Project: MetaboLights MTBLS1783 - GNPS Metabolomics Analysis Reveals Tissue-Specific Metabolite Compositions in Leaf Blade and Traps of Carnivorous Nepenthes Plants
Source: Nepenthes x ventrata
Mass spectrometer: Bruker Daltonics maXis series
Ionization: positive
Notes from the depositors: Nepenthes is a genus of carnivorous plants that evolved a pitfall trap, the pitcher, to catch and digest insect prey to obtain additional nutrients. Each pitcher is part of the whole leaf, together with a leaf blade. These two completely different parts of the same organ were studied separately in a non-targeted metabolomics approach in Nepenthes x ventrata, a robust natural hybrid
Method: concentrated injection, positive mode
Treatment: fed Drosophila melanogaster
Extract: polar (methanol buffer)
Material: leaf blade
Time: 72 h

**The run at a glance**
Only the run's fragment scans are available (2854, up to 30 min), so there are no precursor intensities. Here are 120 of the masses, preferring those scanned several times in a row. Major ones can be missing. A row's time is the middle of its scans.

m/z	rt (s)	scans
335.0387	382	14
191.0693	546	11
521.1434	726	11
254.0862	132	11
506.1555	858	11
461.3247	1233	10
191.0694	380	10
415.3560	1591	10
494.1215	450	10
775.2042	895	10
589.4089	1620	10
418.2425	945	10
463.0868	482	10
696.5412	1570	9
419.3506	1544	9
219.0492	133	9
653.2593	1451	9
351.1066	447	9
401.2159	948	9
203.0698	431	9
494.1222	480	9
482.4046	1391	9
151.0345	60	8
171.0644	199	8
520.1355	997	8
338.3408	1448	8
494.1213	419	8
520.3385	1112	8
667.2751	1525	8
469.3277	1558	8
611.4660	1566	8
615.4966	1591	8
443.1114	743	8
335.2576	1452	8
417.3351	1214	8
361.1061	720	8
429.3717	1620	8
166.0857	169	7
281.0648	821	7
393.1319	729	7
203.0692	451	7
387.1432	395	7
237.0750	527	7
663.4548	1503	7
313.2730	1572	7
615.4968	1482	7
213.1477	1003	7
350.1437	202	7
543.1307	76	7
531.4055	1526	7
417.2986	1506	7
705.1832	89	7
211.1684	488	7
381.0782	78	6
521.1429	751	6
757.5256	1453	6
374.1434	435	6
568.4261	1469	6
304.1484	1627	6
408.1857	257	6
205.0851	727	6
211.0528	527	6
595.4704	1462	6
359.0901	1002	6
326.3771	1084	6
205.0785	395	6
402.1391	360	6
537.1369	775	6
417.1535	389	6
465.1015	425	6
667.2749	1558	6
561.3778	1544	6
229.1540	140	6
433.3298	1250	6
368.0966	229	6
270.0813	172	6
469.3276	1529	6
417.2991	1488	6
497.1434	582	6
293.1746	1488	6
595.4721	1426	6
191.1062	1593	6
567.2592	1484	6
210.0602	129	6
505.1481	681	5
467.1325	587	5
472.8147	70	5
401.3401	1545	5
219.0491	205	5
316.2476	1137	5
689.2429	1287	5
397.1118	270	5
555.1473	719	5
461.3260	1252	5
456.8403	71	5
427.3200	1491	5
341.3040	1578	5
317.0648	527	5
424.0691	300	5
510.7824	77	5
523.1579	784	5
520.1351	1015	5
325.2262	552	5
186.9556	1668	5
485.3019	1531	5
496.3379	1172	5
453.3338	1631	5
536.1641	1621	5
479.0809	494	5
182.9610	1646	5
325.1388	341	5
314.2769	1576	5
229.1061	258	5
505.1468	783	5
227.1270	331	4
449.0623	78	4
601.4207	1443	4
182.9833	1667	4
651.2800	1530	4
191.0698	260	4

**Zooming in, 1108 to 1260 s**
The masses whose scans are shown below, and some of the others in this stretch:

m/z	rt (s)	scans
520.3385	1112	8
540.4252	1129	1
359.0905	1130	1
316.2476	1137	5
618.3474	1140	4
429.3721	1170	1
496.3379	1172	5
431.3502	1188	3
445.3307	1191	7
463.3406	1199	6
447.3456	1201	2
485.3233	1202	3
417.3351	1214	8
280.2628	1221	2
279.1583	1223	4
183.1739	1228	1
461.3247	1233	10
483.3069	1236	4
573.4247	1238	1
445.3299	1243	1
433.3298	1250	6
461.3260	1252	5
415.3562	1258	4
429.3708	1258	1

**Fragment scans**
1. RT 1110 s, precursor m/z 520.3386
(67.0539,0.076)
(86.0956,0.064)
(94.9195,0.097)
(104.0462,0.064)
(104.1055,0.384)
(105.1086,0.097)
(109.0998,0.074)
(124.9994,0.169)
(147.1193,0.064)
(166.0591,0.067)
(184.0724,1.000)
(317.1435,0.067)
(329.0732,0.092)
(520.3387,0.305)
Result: Fragments are those of a lysophosphatidylcholine. Mass fits LPC 18:2, C26H50NO7P, as [M+H]+. Double-bond position and branching are not determined.
Fragment ions:
- m/z 520.3387 C26H51NO7P+ precursor
- m/z 184.0724 C5H15NO4P+
- m/z 124.9994 C2H6O4P+
- m/z 86.0956 C5H12N+
- m/z 67.0539 C5H7+

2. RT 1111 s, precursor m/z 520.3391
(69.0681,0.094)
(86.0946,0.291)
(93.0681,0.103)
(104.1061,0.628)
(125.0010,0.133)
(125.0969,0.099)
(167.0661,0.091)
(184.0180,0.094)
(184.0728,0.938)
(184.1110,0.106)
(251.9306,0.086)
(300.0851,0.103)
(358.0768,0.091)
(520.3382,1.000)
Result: Lipid: LPC 18:2 (C26H50NO7P, [M+H]+). The chain is known only by its carbons and double bonds.
Fragment ions:
- m/z 520.3382 C26H51NO7P+ precursor
- m/z 184.1110 C13H14N+
- m/z 184.0728 C5H15NO4P+
- m/z 104.1061 C5H14NO+

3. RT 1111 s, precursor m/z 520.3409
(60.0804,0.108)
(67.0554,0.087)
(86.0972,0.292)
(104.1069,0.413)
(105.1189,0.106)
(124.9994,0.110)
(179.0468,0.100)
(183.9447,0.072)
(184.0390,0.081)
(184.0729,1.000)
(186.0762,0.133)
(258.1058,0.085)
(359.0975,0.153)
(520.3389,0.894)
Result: LPC 18:2, C26H50NO7P, [M+H]+; lysophosphatidylcholine by its class-specific fragments. Double-bond position and branching are not determined.
Fragment ions:
- m/z 520.3389 C26H51NO7P+ precursor
- m/z 184.0729 C5H15NO4P+
- m/z 184.0390 C11H6NO2+
- m/z 179.0468 C6H12O4P+
- m/z 124.9994 C2H6O4P+
- m/z 104.1069 C5H14NO+
- m/z 86.0972 C5H12N+
- m/z 60.0804 C3H10N+

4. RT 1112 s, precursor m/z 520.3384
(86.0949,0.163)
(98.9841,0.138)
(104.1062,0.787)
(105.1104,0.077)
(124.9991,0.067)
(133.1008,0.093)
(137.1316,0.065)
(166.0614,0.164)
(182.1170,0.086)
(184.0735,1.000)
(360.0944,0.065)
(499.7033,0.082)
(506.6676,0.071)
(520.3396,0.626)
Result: [M+H]+ of LPC 18:2, C26H50NO7P (rule-based lipid annotation). Double-bond position and branching are not determined.
Fragment ions:
- m/z 520.3396 C26H51NO7P+ precursor
- m/z 184.0735 C5H15NO4P+
- m/z 182.1170 C10H16NO2+
- m/z 166.0614 C9H10O3+•
- m/z 137.1316 C10H17+
- m/z 133.1008 C10H13+
- m/z 124.9991 C2H6O4P+
- m/z 104.1062 C5H14NO+
- m/z 98.9841 H4O4P+

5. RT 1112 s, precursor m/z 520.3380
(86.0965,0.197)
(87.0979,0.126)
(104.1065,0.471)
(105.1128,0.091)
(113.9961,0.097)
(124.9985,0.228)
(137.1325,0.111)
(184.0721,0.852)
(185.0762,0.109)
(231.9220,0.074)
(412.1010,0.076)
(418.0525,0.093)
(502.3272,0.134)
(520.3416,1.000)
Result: LPC 18:2, C26H50NO7P, [M+H]+; lysophosphatidylcholine by its class-specific fragments. The chain is known only by its carbons and double bonds.
Fragment ions:
- m/z 520.3416 C26H51NO7P+ precursor
- m/z 502.3272 C26H49NO6P+
- m/z 184.0721 C5H15NO4P+
- m/z 137.1325 C10H17+
- m/z 104.1065 C5H14NO+
- m/z 86.0965 C5H12N+

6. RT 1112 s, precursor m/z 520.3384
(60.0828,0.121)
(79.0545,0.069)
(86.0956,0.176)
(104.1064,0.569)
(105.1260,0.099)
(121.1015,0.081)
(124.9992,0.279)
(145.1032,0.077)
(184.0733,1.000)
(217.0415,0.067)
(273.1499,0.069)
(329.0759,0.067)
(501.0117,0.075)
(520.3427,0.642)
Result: Lipid: LPC 18:2 (C26H50NO7P, [M+H]+). The chain is known only by its carbons and double bonds.
Fragment ions:
- m/z 520.3427 C26H51NO7P+ precursor
- m/z 184.0733 C5H15NO4P+
- m/z 124.9992 C2H6O4P+
- m/z 121.1015 C9H13+
- m/z 104.1064 C5H14NO+
- m/z 86.0956 C5H12N+
- m/z 79.0545 C6H7+

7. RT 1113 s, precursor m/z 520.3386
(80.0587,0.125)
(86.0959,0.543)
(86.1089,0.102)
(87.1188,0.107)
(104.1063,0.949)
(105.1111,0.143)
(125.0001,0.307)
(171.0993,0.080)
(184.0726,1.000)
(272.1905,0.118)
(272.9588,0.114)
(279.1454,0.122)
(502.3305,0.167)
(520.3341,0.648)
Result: lysophosphatidylcholine; LPC 18:2; C26H50NO7P; [M+H]+. Double-bond position and branching are not determined.
Fragment ions:
- m/z 520.3341 C26H51NO7P+ precursor
- m/z 502.3305 C26H49NO6P+
- m/z 279.1454 C15H21NO4+•
- m/z 184.0726 C5H15NO4P+
- m/z 125.0001 C2H6O4P+
- m/z 104.1063 C5H14NO+
- m/z 86.0959 C5H12N+

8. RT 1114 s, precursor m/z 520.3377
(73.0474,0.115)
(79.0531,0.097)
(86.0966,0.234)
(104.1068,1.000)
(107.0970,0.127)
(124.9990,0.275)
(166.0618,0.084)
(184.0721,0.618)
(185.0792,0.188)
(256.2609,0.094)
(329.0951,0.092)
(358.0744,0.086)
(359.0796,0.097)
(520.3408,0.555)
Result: [M+H]+ of LPC 18:2, C26H50NO7P (rule-based lipid annotation). The chain is known only by its carbons and double bonds.
Fragment ions:
- m/z 520.3408 C26H51NO7P+ precursor
- m/z 184.0721 C5H15NO4P+
- m/z 166.0618 C5H13NO3P+
- m/z 124.9990 C2H6O4P+
- m/z 104.1068 C5H14NO+
- m/z 86.0966 C5H12N+
- m/z 79.0531 C6H7+

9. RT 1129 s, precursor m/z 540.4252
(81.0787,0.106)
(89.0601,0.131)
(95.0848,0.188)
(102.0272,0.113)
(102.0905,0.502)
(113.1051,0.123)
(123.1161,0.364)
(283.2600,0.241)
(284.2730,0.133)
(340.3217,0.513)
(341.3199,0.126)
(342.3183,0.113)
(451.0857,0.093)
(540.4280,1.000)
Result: Tentative composition C31H58NO6+.
Fragment ions:
- m/z 540.4280 C31H58NO6+ precursor
- m/z 340.3217 C21H42NO2+
- m/z 123.1161 C9H15+
- m/z 102.0905 C5H12NO+
- m/z 95.0848 C7H11+

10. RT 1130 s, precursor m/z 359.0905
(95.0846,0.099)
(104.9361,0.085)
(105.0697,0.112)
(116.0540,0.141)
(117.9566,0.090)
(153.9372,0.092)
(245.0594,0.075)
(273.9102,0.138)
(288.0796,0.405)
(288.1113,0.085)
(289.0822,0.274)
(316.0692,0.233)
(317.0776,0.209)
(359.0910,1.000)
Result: Small ions: 105.0697 C8H9+, 95.0846 C7H11+.

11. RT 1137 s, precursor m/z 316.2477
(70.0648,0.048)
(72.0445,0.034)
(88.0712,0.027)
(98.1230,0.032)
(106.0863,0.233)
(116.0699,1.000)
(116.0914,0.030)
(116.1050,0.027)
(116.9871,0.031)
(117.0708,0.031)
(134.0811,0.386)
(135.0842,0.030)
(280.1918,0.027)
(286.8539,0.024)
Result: Ion formula C17H34NO4+; adduct and structure open. Class: Fatty Acyls.
Fragment ions:
- m/z 134.0811 C5H12NO3+
- m/z 116.0699 C5H10NO2+
- m/z 106.0863 C4H12NO2+
- m/z 70.0648 C4H8N+

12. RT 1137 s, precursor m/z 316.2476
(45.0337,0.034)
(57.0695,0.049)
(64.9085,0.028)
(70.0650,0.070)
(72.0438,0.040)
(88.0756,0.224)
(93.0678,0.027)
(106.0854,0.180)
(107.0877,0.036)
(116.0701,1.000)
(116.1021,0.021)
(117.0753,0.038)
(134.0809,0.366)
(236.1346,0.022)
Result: Ion formula C17H34NO4+; adduct and structure open. Class: Fatty Acyls.
Fragment ions:
- m/z 134.0809 C5H12NO3+
- m/z 116.0701 C5H10NO2+
- m/z 106.0854 C4H12NO2+
- m/z 88.0756 C4H10NO+
- m/z 70.0650 C4H8N+
- m/z 57.0695 C4H9+

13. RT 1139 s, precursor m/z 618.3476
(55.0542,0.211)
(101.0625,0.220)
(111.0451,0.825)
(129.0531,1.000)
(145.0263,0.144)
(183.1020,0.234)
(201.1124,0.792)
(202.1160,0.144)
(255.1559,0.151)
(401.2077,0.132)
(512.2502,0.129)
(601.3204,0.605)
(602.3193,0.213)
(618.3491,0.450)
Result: Ion formula C30H52NO12+; adduct and structure open. This scan alone may not settle the call.

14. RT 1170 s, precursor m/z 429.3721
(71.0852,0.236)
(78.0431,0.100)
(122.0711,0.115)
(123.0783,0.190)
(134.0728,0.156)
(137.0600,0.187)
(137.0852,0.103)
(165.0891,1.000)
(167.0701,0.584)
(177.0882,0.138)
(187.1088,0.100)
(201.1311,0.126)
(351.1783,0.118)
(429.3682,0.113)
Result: Ion formula C29H49O2+; adduct and structure open. Some main peaks are unassigned, so the spectrum may be mixed.

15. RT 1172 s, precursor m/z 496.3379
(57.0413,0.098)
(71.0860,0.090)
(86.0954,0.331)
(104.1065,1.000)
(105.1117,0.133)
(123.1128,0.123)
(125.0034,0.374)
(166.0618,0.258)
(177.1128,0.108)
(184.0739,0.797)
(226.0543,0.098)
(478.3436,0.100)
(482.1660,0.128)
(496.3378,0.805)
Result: lysophosphatidylcholine; LPC 16:0; C24H50NO7P; [M+H]+.
Fragment ions:
- m/z 496.3378 C24H51NO7P+ precursor
- m/z 184.0739 C5H15NO4P+
- m/z 166.0618 C5H13NO3P+
- m/z 104.1065 C5H14NO+
- m/z 86.0954 C5H12N+
- m/z 71.0860 C5H11+

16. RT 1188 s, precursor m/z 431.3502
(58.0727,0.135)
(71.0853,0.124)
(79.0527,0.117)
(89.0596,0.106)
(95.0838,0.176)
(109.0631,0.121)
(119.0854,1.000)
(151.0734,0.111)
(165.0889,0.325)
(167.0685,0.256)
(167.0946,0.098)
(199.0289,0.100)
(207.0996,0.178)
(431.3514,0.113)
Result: Tentative composition C28H47O3+.

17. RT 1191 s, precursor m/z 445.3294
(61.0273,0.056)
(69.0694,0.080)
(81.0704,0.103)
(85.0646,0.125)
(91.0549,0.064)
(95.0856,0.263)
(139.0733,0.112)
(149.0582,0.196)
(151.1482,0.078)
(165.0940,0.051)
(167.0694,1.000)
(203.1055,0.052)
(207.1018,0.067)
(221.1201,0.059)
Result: Tentative composition C28H45O4+.
Fragment ions:
- m/z 207.1018 C12H15O3+
- m/z 203.1055 C13H15O2+
- m/z 167.0694 C9H11O3+
- m/z 151.1482 C11H19+
- m/z 95.0856 C7H11+
- m/z 91.0549 C7H7+
- m/z 85.0646 C5H9O+
- m/z 81.0704 C6H9+
- m/z 69.0694 C5H9+
- m/z 61.0273 C2H5O2+

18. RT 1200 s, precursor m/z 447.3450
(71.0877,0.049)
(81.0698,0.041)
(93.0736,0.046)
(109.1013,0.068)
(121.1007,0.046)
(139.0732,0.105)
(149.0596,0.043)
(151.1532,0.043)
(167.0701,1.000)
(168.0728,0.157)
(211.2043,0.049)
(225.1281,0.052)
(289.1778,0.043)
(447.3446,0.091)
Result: Tentative composition C28H47O4+.
Fragment ions:
- m/z 447.3446 C28H47O4+ precursor
- m/z 289.1778 C18H25O3+
- m/z 225.1281 C16H17O+
- m/z 211.2043 C14H27O+
- m/z 167.0701 C9H11O3+
- m/z 149.0596 C9H9O2+
- m/z 121.1007 C9H13+
- m/z 109.1013 C8H13+
- m/z 81.0698 C6H9+

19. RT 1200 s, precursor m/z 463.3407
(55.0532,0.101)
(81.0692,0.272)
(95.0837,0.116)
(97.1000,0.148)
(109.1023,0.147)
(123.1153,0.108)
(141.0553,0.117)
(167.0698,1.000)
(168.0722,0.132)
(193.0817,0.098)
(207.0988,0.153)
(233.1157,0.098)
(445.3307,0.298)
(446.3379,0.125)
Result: C28H47O5+; most likely C28H46O5 as [M+H]+. No structure assigned. This scan alone may not settle the call.
Fragment ions:
- m/z 446.3379 C28H46O4+•
- m/z 445.3307 C28H45O4+
- m/z 233.1157 C14H17O3+
- m/z 167.0698 C9H11O3+
- m/z 141.0553 C7H9O3+
- m/z 97.1000 C7H13+
- m/z 81.0692 C6H9+
- m/z 55.0532 C4H7+

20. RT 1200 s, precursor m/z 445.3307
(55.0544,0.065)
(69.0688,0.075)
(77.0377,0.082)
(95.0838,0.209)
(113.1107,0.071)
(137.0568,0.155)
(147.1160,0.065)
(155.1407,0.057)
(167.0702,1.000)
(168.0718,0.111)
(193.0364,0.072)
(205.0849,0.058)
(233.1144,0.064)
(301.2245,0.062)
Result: Tentative composition C28H45O4+.
Fragment ions:
- m/z 205.0849 C12H13O3+
- m/z 167.0702 C9H11O3+
- m/z 147.1160 C11H15+
- m/z 77.0377 C6H5+
- m/z 69.0688 C5H9+
- m/z 55.0544 C4H7+

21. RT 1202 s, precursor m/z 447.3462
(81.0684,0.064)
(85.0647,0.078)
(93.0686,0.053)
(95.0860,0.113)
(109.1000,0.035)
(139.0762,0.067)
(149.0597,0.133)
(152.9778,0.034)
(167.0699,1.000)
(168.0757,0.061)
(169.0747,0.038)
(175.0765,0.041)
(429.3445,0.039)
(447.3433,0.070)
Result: Tentative composition C28H47O4+.
Fragment ions:
- m/z 447.3433 C28H47O4+ precursor
- m/z 167.0699 C9H11O3+
- m/z 149.0597 C9H9O2+
- m/z 95.0860 C7H11+
- m/z 85.0647 C5H9O+

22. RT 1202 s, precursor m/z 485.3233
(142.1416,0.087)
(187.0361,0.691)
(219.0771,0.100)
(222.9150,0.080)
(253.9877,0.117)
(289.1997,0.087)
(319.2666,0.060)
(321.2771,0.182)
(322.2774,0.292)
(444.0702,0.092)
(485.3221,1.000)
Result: Ion formula C28H46NaO5+; adduct and structure open. This ion alone may not settle the call.
Fragment ions:
- m/z 485.3221 C28H46NaO5+ precursor
- m/z 289.1997 C15H29O5+
- m/z 187.0361 C9H8NaO3+

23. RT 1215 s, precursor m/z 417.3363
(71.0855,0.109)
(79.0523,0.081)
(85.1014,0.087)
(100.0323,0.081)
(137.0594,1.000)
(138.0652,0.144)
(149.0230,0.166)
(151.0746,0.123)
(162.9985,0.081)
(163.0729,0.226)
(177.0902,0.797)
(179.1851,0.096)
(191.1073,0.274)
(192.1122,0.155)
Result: C27H45O3+; most likely C27H44O3 as [M+H]+. No structure assigned.
Fragment ions:
- m/z 191.1073 C12H15O2+
- m/z 177.0902 C11H13O2+
- m/z 151.0746 C9H11O2+
- m/z 149.0230 C8H5O3+
- m/z 137.0594 C8H9O2+
- m/z 85.1014 C6H13+
- m/z 71.0855 C5H11+

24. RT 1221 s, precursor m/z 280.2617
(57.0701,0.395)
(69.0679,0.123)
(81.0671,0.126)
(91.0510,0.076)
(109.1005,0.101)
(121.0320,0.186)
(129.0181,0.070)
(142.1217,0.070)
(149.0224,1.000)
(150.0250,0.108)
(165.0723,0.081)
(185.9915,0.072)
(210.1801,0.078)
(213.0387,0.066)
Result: Tentative composition C18H34NO+. This scan alone may not settle the call. Some main peaks are unassigned, so the spectrum may be mixed.

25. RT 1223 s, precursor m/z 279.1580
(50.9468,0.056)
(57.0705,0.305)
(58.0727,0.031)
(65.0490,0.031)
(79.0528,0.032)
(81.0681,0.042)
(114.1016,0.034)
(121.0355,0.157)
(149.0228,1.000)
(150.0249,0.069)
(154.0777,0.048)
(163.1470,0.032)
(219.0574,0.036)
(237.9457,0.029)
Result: Tentatively Dibutyl phthalate, CCCCOC(=O)c1ccccc1C(=O)OCCCC or a related isomer (C16H22O4, [M+H]+). Class: Benzene and substituted derivatives.
Fragment ions:
- m/z 149.0228 C8H5O3+
- m/z 57.0705 C4H9+
Possible structures for C16H22O4 [M+H]+ (probability):
- Dibutyl phthalate, CCCCOC(=O)c1ccccc1C(=O)OCCCC, p=0.20
- Diisobutyl phthalate, CC(C)COC(=O)c1ccccc1C(=O)OCC(C)C, p=0.07
- Octyl hydrogen phthalate, CCCCCCCCOC(=O)c1ccccc1C(=O)O, p=0.06
- Butyl isobutyl phthalate, CCCCOC(=O)c1ccccc1C(=O)OCC(C)C, p=0.04
- other, p=0.63

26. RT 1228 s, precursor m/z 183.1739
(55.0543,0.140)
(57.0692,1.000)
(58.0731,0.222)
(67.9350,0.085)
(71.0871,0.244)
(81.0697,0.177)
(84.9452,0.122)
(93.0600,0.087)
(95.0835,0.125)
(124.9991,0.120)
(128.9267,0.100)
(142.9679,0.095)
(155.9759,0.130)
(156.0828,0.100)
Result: Ion formula C12H23O+; adduct and structure open.
Fragment ions:
- m/z 81.0697 C6H9+
- m/z 57.0692 C4H9+
- m/z 55.0543 C4H7+

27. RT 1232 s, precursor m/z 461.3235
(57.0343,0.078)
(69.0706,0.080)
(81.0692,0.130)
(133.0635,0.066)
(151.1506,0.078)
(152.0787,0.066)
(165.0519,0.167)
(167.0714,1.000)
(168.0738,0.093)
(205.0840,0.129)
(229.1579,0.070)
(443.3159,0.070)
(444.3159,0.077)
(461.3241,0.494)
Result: Tentative composition C28H45O5+.

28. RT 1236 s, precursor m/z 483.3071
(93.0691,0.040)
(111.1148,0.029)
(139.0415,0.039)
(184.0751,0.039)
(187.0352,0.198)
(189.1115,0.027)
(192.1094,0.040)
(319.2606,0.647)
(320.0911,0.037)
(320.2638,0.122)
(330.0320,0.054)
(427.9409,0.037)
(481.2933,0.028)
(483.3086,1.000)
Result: Ion formula C28H44NaO5+; adduct and structure open. This ion alone may not settle the call.
Fragment ions:
- m/z 483.3086 C28H44NaO5+ precursor
- m/z 189.1115 C9H17O4+
- m/z 187.0352 C9H8NaO3+
- m/z 93.0691 C7H9+

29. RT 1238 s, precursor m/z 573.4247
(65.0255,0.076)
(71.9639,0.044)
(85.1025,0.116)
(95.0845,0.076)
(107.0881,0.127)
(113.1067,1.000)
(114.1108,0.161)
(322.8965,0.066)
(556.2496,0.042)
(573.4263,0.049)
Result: Small ions: 113.1067 C6H13N2+, 95.0845 C7H11+. Tentative formulas, best first: C34H57N2O5+ 0.14.

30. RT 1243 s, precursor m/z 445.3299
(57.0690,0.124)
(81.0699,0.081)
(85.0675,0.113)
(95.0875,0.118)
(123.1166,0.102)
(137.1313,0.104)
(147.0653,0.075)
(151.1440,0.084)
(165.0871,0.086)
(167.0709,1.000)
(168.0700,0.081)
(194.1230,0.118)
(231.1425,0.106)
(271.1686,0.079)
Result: Tentative composition C28H45O4+.
Fragment ions:
- m/z 271.1686 C18H23O2+
- m/z 167.0709 C9H11O3+
- m/z 147.0653 C6H11O4+
- m/z 137.1313 C10H17+
- m/z 123.1166 C9H15+
- m/z 81.0699 C6H9+
- m/z 57.0690 C4H9+

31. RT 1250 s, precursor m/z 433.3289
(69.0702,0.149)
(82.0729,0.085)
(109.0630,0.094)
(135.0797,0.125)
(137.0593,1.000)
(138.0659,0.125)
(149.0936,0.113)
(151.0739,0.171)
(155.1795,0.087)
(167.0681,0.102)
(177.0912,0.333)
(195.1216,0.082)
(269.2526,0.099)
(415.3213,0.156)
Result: C27H45O4+; most likely C27H44O4 as [M+H]+. No structure assigned. Class: Prenol lipids.
Fragment ions:
- m/z 415.3213 C27H43O3+
- m/z 177.0912 C11H13O2+
- m/z 155.1795 C11H23+
- m/z 137.0593 C8H9O2+
- m/z 135.0797 C9H11O+
- m/z 69.0702 C5H9+
Possible structures for C27H44O4 [M+H]+ (probability):
- Cc1cc(O)cc2c1OC(C)(CCCC(C)CCCC(C)CCCC(C)C(=O)O)CC2, p=0.38
- Cc1cc(O)cc2c1OC(C)(CCCC(C)CCCC(C)C(=O)C(O)CC(C)C)CC2 (in silico), p=0.03
- other, p=0.59

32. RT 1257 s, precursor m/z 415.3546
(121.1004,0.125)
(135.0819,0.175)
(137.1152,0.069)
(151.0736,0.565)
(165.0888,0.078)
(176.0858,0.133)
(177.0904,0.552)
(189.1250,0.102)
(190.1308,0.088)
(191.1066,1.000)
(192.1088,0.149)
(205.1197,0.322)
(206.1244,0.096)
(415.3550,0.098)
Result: Tentative composition C28H47O2+. This scan alone may not settle the call.
Fragment ions:
- m/z 415.3550 C28H47O2+ precursor
- m/z 191.1066 C12H15O2+
- m/z 177.0904 C11H13O2+
- m/z 121.1004 C9H13+
Possible structures for C28H46O2 [M+H]+ (probability):
- dehydro-gamma-tocopherol, Cc1c(O)cc2c(c1C)OC(C)(CCCC(C)CCCC(C)CCCC(C)C)C=C2, p=0.15
- CC(=CCC1=CC(=O)C(C)=C(C)C1=O)CCCC(C)CCCC(C)CCCC(C)C, p=0.04
- CC(C)=CCCC(C)CCCC(C)CCCC1(C)CCc2cc(O)c(C)c(C)c2O1, p=0.04
- other, p=0.77

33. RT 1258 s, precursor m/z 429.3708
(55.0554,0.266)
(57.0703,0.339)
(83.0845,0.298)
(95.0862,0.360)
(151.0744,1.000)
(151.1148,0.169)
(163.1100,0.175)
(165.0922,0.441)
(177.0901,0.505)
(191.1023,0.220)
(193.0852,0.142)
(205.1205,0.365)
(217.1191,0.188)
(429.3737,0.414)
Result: Tentative composition C29H49O2+.
Fragment ions:
- m/z 429.3737 C29H49O2+ precursor
- m/z 177.0901 C11H13O2+
- m/z 151.0744 C9H11O2+
- m/z 95.0862 C7H11+
- m/z 83.0845 C6H11+
- m/z 57.0703 C4H9+

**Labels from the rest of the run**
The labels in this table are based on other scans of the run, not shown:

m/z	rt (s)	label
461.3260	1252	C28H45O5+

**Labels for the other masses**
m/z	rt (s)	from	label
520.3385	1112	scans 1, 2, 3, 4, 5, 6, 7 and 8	LPC 18:2, C26H50NO7P [M+H]+
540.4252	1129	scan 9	tentatively C31H58NO6+
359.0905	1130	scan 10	unassigned
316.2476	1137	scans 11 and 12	C17H34NO4+
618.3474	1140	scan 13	probably C30H52NO12+
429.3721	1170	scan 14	probably C29H49O2+ (the spectrum may be mixed)
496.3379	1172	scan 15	LPC 16:0, C24H50NO7P [M+H]+
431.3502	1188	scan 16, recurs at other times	tentatively C28H47O3+ (perhaps background, or a peak's tail)
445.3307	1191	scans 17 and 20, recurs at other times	tentatively C28H45O4+ (perhaps background, or a peak's tail)
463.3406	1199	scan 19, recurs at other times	probably C28H46O5 [M+H]+ (perhaps background, or a peak's tail)
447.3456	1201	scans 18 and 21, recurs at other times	tentatively C28H47O4+ (perhaps background, or a peak's tail)
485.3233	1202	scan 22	probably C28H46NaO5+
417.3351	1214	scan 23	probably C27H44O3 [M+H]+
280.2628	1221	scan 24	tentatively C18H34NO+ (the spectrum may be mixed)
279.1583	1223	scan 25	tentatively Dibutyl phthalate or an isomer, C16H22O4 [M+H]+, usually a lab contaminant
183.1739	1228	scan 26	C12H23O+
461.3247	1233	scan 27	tentatively C28H45O5+
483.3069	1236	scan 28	probably C28H44NaO5+
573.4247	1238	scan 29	unassigned
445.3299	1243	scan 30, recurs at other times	tentatively C28H45O4+ (perhaps background, or a peak's tail)
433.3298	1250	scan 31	probably C27H44O4 [M+H]+
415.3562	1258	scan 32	tentatively C28H47O2+
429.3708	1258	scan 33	tentatively C29H49O2+